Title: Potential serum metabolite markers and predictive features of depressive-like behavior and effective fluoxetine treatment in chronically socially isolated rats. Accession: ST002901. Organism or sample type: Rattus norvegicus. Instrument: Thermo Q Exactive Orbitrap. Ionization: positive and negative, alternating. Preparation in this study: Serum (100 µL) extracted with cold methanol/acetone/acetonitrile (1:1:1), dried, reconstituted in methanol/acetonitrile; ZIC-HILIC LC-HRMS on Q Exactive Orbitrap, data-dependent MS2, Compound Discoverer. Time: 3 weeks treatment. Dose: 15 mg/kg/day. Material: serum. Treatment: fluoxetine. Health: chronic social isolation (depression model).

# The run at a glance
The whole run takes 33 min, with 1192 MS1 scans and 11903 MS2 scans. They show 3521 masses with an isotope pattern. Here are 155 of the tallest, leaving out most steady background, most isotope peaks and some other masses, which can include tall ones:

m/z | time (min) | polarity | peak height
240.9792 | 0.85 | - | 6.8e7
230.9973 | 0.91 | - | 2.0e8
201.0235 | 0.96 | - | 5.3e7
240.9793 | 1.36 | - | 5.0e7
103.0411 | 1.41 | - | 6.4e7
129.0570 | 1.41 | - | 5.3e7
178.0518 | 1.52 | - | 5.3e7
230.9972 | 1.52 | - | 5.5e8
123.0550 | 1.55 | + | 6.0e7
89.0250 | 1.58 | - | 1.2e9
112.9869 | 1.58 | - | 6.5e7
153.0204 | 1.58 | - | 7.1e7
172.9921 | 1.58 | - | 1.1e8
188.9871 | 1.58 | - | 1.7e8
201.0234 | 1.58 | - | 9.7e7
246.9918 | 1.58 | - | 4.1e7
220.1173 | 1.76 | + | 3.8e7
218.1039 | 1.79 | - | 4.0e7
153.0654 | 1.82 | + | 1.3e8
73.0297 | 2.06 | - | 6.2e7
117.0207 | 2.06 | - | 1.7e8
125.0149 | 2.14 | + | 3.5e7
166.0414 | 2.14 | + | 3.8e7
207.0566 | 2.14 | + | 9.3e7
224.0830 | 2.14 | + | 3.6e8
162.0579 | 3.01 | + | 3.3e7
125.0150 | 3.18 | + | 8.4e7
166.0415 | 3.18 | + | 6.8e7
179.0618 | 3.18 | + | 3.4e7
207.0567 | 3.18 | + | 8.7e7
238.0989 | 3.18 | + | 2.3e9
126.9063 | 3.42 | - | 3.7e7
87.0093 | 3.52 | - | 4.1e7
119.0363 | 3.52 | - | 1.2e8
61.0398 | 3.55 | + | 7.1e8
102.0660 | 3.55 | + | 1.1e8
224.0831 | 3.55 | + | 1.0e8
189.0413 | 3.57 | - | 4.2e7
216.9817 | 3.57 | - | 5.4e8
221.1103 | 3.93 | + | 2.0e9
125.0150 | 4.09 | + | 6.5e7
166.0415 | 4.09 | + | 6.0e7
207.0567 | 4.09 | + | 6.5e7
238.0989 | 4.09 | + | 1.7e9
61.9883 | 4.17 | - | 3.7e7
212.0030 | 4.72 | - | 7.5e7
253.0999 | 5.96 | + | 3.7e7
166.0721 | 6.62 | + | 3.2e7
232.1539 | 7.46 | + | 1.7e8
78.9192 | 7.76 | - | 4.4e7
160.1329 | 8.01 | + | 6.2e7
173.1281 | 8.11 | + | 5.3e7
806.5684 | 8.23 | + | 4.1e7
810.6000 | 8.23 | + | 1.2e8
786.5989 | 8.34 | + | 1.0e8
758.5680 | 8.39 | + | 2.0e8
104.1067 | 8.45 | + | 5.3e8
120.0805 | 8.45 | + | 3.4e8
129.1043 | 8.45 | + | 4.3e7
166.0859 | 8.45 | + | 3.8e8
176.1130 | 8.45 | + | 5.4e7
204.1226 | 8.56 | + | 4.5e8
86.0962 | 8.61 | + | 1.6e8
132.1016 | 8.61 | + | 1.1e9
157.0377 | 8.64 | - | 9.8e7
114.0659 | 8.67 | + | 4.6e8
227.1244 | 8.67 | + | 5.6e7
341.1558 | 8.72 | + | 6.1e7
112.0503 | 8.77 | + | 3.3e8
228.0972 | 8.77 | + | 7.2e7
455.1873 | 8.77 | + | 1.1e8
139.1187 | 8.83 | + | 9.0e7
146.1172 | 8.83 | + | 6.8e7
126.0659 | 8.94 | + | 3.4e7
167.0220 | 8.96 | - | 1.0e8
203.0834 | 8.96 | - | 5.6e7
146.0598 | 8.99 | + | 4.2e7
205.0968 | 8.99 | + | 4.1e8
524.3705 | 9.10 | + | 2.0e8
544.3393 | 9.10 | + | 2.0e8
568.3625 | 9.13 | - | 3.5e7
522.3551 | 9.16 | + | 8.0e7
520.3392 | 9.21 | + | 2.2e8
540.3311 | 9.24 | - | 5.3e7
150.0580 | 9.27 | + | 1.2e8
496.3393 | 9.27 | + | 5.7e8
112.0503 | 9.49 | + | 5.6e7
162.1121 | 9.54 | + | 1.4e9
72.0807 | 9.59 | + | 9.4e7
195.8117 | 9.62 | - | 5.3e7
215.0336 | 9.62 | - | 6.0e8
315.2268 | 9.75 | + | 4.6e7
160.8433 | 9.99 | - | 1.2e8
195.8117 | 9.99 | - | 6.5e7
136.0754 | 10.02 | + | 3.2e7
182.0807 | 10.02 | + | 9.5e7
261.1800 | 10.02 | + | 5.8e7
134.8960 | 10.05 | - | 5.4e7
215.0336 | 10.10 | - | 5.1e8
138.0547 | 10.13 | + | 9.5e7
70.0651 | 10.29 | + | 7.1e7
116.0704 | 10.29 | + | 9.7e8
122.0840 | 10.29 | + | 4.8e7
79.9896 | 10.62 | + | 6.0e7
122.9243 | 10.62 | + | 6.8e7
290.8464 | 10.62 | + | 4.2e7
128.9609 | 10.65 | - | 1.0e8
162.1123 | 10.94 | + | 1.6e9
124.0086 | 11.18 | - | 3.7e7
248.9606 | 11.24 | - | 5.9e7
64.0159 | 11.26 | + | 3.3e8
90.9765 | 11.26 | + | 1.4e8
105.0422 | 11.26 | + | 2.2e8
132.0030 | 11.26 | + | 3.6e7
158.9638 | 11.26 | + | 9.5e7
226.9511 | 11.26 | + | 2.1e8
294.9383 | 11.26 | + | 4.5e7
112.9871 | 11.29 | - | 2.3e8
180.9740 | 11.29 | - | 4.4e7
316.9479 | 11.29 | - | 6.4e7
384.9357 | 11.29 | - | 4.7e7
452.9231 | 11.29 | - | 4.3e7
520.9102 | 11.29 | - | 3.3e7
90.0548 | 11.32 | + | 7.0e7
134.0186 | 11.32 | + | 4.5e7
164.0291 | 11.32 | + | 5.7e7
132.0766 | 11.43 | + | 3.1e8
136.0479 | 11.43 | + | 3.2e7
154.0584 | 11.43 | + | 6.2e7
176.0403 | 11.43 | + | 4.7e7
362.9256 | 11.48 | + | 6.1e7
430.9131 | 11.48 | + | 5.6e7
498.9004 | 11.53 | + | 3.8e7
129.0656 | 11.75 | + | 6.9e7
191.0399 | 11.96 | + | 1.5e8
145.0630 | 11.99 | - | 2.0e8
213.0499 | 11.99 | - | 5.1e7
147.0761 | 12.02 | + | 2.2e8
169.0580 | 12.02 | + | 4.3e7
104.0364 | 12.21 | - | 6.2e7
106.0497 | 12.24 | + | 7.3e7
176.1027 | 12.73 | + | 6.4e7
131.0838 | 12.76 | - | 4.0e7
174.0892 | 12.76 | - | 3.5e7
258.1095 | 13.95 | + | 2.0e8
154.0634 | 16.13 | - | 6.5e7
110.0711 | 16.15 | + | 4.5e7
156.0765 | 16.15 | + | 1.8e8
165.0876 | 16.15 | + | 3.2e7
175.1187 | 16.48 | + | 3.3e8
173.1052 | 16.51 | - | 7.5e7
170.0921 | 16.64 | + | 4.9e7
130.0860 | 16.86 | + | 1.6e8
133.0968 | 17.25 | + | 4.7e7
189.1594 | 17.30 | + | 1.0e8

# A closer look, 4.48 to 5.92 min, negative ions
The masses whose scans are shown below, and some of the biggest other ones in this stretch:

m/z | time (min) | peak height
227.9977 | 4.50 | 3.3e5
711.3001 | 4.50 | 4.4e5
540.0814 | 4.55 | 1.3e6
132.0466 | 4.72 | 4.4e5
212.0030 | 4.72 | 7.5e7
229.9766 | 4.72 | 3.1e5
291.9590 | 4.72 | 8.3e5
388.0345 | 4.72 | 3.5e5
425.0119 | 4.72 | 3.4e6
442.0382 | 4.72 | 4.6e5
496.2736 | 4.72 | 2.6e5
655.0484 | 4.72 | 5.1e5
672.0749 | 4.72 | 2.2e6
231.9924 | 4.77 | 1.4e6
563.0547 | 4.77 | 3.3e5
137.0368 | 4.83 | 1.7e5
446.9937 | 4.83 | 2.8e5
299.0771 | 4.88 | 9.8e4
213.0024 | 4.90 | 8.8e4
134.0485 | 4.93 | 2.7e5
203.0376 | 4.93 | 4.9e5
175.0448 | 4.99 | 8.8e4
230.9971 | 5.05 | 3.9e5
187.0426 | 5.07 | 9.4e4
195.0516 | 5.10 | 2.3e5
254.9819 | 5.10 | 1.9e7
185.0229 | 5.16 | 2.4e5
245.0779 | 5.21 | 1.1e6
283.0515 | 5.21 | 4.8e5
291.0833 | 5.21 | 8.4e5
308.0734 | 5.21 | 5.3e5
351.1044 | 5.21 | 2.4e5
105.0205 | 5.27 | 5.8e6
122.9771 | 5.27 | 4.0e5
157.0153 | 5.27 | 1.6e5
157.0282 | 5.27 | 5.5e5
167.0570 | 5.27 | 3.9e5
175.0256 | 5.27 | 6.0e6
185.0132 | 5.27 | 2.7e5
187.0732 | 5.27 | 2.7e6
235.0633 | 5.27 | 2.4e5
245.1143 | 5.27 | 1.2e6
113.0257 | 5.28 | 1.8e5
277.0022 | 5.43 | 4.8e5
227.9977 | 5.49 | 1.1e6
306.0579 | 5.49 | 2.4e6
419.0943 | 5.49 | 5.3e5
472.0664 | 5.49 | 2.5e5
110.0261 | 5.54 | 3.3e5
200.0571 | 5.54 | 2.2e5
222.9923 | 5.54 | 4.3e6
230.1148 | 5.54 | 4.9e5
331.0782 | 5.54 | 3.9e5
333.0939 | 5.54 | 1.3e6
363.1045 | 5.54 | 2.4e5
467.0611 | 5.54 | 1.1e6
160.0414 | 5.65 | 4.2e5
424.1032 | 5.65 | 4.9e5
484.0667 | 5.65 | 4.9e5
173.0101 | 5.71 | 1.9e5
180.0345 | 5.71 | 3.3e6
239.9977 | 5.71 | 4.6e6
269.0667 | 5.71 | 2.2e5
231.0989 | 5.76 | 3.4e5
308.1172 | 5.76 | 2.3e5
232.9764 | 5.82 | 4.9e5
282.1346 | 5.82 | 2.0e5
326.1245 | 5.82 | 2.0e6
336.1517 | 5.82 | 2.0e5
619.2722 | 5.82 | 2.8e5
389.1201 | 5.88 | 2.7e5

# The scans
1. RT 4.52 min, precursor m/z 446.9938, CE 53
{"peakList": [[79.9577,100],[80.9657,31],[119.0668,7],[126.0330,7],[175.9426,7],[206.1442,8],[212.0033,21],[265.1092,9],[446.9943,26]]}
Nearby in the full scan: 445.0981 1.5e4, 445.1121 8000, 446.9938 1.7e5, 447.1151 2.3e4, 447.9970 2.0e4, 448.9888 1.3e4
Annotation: Likely inorganic or metal-containing ion. Estimated probability 0.80.

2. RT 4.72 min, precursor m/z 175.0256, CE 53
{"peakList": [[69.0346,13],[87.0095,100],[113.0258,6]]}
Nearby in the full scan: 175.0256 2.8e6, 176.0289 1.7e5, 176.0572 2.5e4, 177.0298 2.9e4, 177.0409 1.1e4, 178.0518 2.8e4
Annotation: Possibly a dimer of the ion at 87.0095.

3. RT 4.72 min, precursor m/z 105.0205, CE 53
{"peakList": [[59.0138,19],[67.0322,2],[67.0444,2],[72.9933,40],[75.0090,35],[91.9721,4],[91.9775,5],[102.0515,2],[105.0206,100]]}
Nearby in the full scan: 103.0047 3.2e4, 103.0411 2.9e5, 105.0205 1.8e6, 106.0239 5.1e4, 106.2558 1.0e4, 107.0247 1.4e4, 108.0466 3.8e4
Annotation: Unassigned.

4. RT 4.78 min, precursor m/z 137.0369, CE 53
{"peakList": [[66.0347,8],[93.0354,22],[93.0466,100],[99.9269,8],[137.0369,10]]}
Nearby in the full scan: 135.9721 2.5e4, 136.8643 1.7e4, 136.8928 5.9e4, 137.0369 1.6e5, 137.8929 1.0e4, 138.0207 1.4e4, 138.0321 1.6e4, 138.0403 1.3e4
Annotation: Ion formula probably C6H5N2O2-. Estimated probability 0.81.
Fragment ions:
66.0347: C4H4N- (loss of C2HNO2)
93.0466: C5H5N2- (loss of CO2)
137.0369: C6H5N2O2- precursor

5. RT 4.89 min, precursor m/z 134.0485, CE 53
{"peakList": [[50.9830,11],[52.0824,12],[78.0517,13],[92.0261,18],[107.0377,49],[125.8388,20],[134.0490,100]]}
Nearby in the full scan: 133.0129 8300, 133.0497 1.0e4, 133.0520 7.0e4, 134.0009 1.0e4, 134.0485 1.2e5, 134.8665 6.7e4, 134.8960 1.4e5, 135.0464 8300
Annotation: Precursor loses HCN to 107.0377.

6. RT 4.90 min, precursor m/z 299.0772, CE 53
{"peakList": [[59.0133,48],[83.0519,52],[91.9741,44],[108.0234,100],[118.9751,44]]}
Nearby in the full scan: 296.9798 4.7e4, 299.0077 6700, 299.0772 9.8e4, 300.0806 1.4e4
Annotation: Ion formula probably C13H15O8-. A better scan would help confirm this. Much of the strong signal is not assigned to this ion.

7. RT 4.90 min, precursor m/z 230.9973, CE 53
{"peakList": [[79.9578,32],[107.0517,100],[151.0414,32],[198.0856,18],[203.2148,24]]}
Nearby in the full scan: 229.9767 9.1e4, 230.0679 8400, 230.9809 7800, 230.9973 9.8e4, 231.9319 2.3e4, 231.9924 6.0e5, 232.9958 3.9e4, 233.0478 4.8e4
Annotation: Composition C8H7O6S-; not identified further. A better scan would help confirm this.

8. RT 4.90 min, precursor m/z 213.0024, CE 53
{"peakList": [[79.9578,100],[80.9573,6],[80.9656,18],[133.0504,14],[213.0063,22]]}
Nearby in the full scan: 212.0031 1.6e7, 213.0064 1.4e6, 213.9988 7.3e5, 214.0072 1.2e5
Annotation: Likely inorganic or metal-containing ion. Estimated probability 0.80. The spectrum may be mixed.

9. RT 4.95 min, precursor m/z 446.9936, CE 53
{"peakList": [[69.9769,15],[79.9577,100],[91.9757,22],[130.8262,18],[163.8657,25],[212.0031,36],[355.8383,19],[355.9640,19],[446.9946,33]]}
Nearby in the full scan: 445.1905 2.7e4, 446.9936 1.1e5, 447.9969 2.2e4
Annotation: Ion formula probably C16H12N2NaO8S2-. Another ion of the same compound would help confirm this. Estimated probability 0.82.
Fragment ions:
69.9769: C2NS-
212.0031: C8H6NO4S-
355.9640: C11H9NaO8S2-•
446.9946: C16H12N2NaO8S2- precursor

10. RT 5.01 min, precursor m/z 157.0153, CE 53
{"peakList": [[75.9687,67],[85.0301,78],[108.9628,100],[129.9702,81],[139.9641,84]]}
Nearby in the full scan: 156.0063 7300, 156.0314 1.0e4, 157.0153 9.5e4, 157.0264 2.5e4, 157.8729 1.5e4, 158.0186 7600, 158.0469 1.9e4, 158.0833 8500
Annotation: Likely inorganic or metal-containing ion. Estimated probability 0.65.

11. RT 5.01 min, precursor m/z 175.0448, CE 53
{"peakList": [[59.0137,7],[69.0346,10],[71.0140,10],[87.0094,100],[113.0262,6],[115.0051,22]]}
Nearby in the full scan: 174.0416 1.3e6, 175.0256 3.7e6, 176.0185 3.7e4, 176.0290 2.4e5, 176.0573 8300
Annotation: Unknown. The spectrum may be mixed.

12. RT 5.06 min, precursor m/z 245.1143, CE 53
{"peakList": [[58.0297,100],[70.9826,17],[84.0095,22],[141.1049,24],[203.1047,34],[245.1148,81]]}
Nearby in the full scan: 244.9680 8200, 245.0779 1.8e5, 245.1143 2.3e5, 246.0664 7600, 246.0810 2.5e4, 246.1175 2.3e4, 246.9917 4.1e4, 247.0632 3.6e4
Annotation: Formula candidates: C10H17N2O5- 0.30. Precursor loses C2H2O to 203.1047.

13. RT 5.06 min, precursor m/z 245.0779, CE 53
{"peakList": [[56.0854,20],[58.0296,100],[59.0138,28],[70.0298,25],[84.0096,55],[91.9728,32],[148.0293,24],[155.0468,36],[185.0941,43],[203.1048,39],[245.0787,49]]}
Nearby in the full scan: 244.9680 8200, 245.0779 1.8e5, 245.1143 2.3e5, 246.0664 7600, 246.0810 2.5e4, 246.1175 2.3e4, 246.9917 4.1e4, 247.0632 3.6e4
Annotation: Formula candidates: C9H13N2O6- 0.53. The first would be C9H14N2O6 as [M-H]-. Under C9H13N2O6-: peaks explained: 155.0468 C6H7N2O3-, 84.0096 C3H2NO2-, 70.0298 C3H4NO-, 59.0138 C2H3O2-, 58.0296 C2H4NO-. The spectrum may be mixed.

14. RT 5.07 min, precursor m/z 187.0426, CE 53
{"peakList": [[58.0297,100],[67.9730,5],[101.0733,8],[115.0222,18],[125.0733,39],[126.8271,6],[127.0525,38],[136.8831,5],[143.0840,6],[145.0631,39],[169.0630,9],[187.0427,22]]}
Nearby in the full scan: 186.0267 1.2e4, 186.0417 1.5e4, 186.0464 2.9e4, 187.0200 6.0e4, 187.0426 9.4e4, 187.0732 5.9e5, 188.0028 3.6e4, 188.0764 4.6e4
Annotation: No confident match or formula. The spectrum may be mixed.

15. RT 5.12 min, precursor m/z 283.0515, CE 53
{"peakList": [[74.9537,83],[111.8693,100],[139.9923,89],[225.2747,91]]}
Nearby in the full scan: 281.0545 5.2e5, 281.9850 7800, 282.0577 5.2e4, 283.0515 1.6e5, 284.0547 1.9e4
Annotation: Ion formula probably C15H8FN2O3-. Much of the strong signal is not assigned to this ion.

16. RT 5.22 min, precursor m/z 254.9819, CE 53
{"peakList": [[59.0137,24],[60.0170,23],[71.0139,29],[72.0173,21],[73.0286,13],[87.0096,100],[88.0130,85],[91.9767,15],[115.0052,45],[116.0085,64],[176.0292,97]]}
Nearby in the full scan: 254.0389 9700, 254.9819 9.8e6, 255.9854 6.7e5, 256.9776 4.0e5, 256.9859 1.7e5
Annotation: Ion formula probably C6H7O9S-. Much of the strong signal is not assigned to this ion.

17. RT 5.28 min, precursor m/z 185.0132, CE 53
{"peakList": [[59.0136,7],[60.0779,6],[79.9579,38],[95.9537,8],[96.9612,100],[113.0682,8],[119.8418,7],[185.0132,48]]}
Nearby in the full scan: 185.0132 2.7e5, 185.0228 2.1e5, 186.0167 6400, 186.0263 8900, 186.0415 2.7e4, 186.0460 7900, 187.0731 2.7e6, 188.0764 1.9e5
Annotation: Likely inorganic or metal-containing ion. Estimated probability 0.80.

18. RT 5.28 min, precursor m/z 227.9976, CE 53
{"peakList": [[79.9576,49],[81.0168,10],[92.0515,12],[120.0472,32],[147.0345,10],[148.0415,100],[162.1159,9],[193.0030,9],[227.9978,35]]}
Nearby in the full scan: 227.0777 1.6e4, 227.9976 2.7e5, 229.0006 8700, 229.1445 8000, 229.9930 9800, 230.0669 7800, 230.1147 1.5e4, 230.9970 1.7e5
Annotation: C8H6NO5S-; most likely C8H7NO5S as [M-H]-. No structure assigned. Estimated probability 0.89.
Fragment ions:
92.0515: C6H6N-
148.0415: C8H6NO2- (loss of SO3)
227.9978: C8H6NO5S- precursor

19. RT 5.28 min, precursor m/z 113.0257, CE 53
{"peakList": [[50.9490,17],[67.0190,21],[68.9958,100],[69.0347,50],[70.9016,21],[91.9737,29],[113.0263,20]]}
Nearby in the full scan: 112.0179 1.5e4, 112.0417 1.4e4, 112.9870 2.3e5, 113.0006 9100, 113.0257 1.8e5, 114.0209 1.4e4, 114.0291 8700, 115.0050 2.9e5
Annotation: Unassigned. The spectrum may be mixed.

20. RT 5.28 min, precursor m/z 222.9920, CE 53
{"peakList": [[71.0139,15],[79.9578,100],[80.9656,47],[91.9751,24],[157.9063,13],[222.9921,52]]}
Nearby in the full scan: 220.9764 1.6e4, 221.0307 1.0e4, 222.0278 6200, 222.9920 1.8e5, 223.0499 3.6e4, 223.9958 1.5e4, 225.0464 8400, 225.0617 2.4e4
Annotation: C6H7O7S-; most likely C6H8O7S as [M-H]-. No structure assigned. Estimated probability 0.73.
Fragment ions:
71.0139: C3H3O2-
80.9656: HO3S-
222.9921: C6H7O7S- precursor
Possible structures for C6H8O7S [M-H]- (probability):
6-formyloxy-3-hydroxy-3,4-dihydro-2H-pyran-4-sulfonic acid, O=COC1=CC(S(=O)(=O)O)C(O)CO1 (0.09)
2-(2-sulfoethyl)but-2-enedioic acid, O=C(O)C=C(CCS(=O)(=O)O)C(=O)O (0.06)
2-(1-sulfopropylidene)propanedioic acid, CCC(=C(C(=O)O)C(=O)O)S(=O)(=O)O (0.05)
6-formyloxy-4-hydroxy-3,4-dihydro-2H-pyran-3-sulfonic acid, O=COC1=CC(O)C(S(=O)(=O)O)CO1 (0.04)
none of these (0.76)

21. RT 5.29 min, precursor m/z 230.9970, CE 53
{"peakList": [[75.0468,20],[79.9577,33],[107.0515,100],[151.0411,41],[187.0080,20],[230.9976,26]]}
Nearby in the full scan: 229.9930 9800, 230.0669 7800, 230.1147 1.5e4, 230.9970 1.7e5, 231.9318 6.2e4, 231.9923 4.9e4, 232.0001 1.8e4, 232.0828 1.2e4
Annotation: [M-H]- of C8H8O6S, probably 3-Hydroxyphenylaceitic acid sulfate, O=C(O)Cc1cccc(OS(=O)(=O)O)c1. Estimated probability 0.77.
Fragment ions:
107.0515: C7H7O-
151.0411: C8H7O3- (loss of SO3)
187.0080: C7H7O4S- (loss of CO2)
230.9976: C8H7O6S- precursor
Possible structures for C8H8O6S [M-H]- (probability):
3-Hydroxyphenylaceitic acid sulfate, O=C(O)Cc1cccc(OS(=O)(=O)O)c1 (0.77)
none of these (0.23)

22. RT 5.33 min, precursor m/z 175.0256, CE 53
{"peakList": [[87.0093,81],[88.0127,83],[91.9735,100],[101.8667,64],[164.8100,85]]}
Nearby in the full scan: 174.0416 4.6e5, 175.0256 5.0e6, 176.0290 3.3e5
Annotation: Likely inorganic or metal-containing ion. Estimated probability 0.65.

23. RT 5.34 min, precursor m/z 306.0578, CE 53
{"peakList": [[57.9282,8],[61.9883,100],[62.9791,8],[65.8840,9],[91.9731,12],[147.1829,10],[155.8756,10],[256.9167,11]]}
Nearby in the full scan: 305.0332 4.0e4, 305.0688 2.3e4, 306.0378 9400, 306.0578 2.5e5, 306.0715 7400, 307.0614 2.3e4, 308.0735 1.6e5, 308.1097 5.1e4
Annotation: Formula candidates: C9H12N3O9- 0.19.

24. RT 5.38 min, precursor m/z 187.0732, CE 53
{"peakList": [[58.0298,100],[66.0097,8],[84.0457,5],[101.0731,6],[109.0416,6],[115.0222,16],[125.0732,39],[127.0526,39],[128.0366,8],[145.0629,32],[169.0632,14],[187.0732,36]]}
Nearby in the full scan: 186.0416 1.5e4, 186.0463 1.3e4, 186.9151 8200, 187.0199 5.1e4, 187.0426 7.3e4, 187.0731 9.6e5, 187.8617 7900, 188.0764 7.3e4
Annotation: Precursor loses H2O to 169.0632, C2H2O to 145.0629, C2H4O2 to 127.0526.

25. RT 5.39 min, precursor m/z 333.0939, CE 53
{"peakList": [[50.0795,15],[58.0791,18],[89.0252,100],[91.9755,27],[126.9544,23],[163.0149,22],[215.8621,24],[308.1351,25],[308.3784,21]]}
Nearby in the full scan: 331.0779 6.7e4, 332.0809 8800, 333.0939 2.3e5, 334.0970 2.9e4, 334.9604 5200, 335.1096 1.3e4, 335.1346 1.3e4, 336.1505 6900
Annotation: Formula candidates: C12H17N2O9- 0.28.

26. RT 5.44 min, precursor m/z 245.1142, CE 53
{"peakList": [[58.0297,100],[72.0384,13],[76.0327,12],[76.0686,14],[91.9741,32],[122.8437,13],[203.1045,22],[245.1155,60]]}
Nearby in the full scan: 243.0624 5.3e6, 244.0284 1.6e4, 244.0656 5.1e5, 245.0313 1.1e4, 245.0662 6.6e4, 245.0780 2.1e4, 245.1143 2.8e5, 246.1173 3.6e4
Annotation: Precursor loses C2H2O to 203.1045.

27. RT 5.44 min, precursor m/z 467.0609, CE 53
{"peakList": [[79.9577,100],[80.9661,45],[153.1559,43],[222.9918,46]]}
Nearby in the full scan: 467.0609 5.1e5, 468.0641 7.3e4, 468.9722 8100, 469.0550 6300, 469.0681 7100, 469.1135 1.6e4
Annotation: Likely inorganic or metal-containing ion. Estimated probability 0.80.

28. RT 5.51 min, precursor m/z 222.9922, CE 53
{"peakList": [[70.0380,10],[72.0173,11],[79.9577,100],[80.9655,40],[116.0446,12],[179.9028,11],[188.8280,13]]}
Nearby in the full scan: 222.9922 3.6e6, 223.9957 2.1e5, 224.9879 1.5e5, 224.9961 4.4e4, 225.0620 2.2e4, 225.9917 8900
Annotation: Ion formula probably C6H7O7S-. A better scan would help confirm this. Estimated probability 0.72.
Fragment ions:
80.9655: HO3S-

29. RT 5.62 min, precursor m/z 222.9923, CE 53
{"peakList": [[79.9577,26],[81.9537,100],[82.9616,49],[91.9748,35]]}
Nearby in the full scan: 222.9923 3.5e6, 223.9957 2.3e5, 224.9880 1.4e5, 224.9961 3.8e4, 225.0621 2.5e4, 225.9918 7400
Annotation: Likely inorganic or metal-containing ion. Estimated probability 0.80.

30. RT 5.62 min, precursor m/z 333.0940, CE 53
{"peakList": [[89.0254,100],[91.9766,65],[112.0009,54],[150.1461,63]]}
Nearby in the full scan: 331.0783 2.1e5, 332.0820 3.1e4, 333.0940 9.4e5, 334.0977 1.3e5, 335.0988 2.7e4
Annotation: C12H17N2O9-; most likely C12H18N2O9 as [M-H]-. No structure assigned. A better scan would help confirm this. Estimated probability 0.77.
Fragment ions:
89.0254: C3H5O3-

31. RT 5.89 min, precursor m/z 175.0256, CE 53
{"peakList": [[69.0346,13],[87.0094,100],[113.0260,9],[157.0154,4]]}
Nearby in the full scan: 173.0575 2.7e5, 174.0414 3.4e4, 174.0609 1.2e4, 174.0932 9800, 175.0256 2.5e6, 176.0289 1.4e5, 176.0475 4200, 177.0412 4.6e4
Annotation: Possibly a dimer of the ion at 87.0094.

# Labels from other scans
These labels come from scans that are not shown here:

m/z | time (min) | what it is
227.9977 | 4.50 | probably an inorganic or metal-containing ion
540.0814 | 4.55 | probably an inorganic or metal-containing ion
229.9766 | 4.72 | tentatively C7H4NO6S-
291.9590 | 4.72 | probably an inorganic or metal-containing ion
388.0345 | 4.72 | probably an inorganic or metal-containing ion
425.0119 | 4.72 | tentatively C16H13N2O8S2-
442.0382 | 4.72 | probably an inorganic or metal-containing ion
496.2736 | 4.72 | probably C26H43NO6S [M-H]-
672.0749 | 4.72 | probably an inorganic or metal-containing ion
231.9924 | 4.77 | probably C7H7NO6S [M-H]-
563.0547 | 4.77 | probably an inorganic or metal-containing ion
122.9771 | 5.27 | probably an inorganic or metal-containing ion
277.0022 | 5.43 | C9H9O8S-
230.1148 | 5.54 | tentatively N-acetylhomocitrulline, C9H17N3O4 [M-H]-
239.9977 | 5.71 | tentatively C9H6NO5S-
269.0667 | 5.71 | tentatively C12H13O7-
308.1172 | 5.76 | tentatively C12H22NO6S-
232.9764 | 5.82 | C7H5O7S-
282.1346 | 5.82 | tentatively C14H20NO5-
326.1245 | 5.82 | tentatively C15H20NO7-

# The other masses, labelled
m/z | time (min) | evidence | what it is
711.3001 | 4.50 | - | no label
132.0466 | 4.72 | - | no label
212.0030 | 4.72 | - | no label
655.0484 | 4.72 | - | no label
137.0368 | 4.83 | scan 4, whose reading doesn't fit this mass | no label
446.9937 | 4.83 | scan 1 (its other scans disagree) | probably an inorganic or metal-containing ion
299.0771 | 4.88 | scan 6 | tentatively C13H15O8- (the spectrum may be mixed)
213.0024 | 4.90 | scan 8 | probably an inorganic or metal-containing ion
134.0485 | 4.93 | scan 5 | no label
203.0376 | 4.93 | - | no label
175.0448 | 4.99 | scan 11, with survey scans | probably an isotope peak of 174.0416
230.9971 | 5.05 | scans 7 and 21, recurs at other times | likely 3-Hydroxyphenylaceitic acid sulfate, C8H8O6S [M-H]- (perhaps background, or a peak's tail)
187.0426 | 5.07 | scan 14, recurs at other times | no label (perhaps background, or a peak's tail)
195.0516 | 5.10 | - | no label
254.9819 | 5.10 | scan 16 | tentatively C6H7O9S- (the spectrum may be mixed)
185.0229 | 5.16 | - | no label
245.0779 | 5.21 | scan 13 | no label
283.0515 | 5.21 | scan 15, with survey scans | probably an isotope peak of 281.0544, and not the ion that its scan alone suggests
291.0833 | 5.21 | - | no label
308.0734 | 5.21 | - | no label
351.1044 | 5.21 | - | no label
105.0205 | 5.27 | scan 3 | no label
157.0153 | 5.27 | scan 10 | probably an inorganic or metal-containing ion
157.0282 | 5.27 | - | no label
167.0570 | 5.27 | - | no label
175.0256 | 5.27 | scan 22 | probably an inorganic or metal-containing ion
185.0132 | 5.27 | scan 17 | probably an inorganic or metal-containing ion
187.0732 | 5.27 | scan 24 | no label
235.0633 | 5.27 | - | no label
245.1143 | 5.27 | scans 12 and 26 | no label
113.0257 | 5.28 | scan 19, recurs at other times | no label (perhaps background, or a peak's tail)
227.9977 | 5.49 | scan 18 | probably C8H7NO5S [M-H]-
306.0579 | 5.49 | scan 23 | no label
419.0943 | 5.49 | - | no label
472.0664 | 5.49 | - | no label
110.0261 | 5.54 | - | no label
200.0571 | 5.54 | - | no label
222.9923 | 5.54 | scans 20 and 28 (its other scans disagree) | probably C6H8O7S [M-H]-
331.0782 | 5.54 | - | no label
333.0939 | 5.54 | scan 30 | probably C12H18N2O9 [M-H]-
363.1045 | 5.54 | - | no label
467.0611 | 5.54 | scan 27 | probably an inorganic or metal-containing ion
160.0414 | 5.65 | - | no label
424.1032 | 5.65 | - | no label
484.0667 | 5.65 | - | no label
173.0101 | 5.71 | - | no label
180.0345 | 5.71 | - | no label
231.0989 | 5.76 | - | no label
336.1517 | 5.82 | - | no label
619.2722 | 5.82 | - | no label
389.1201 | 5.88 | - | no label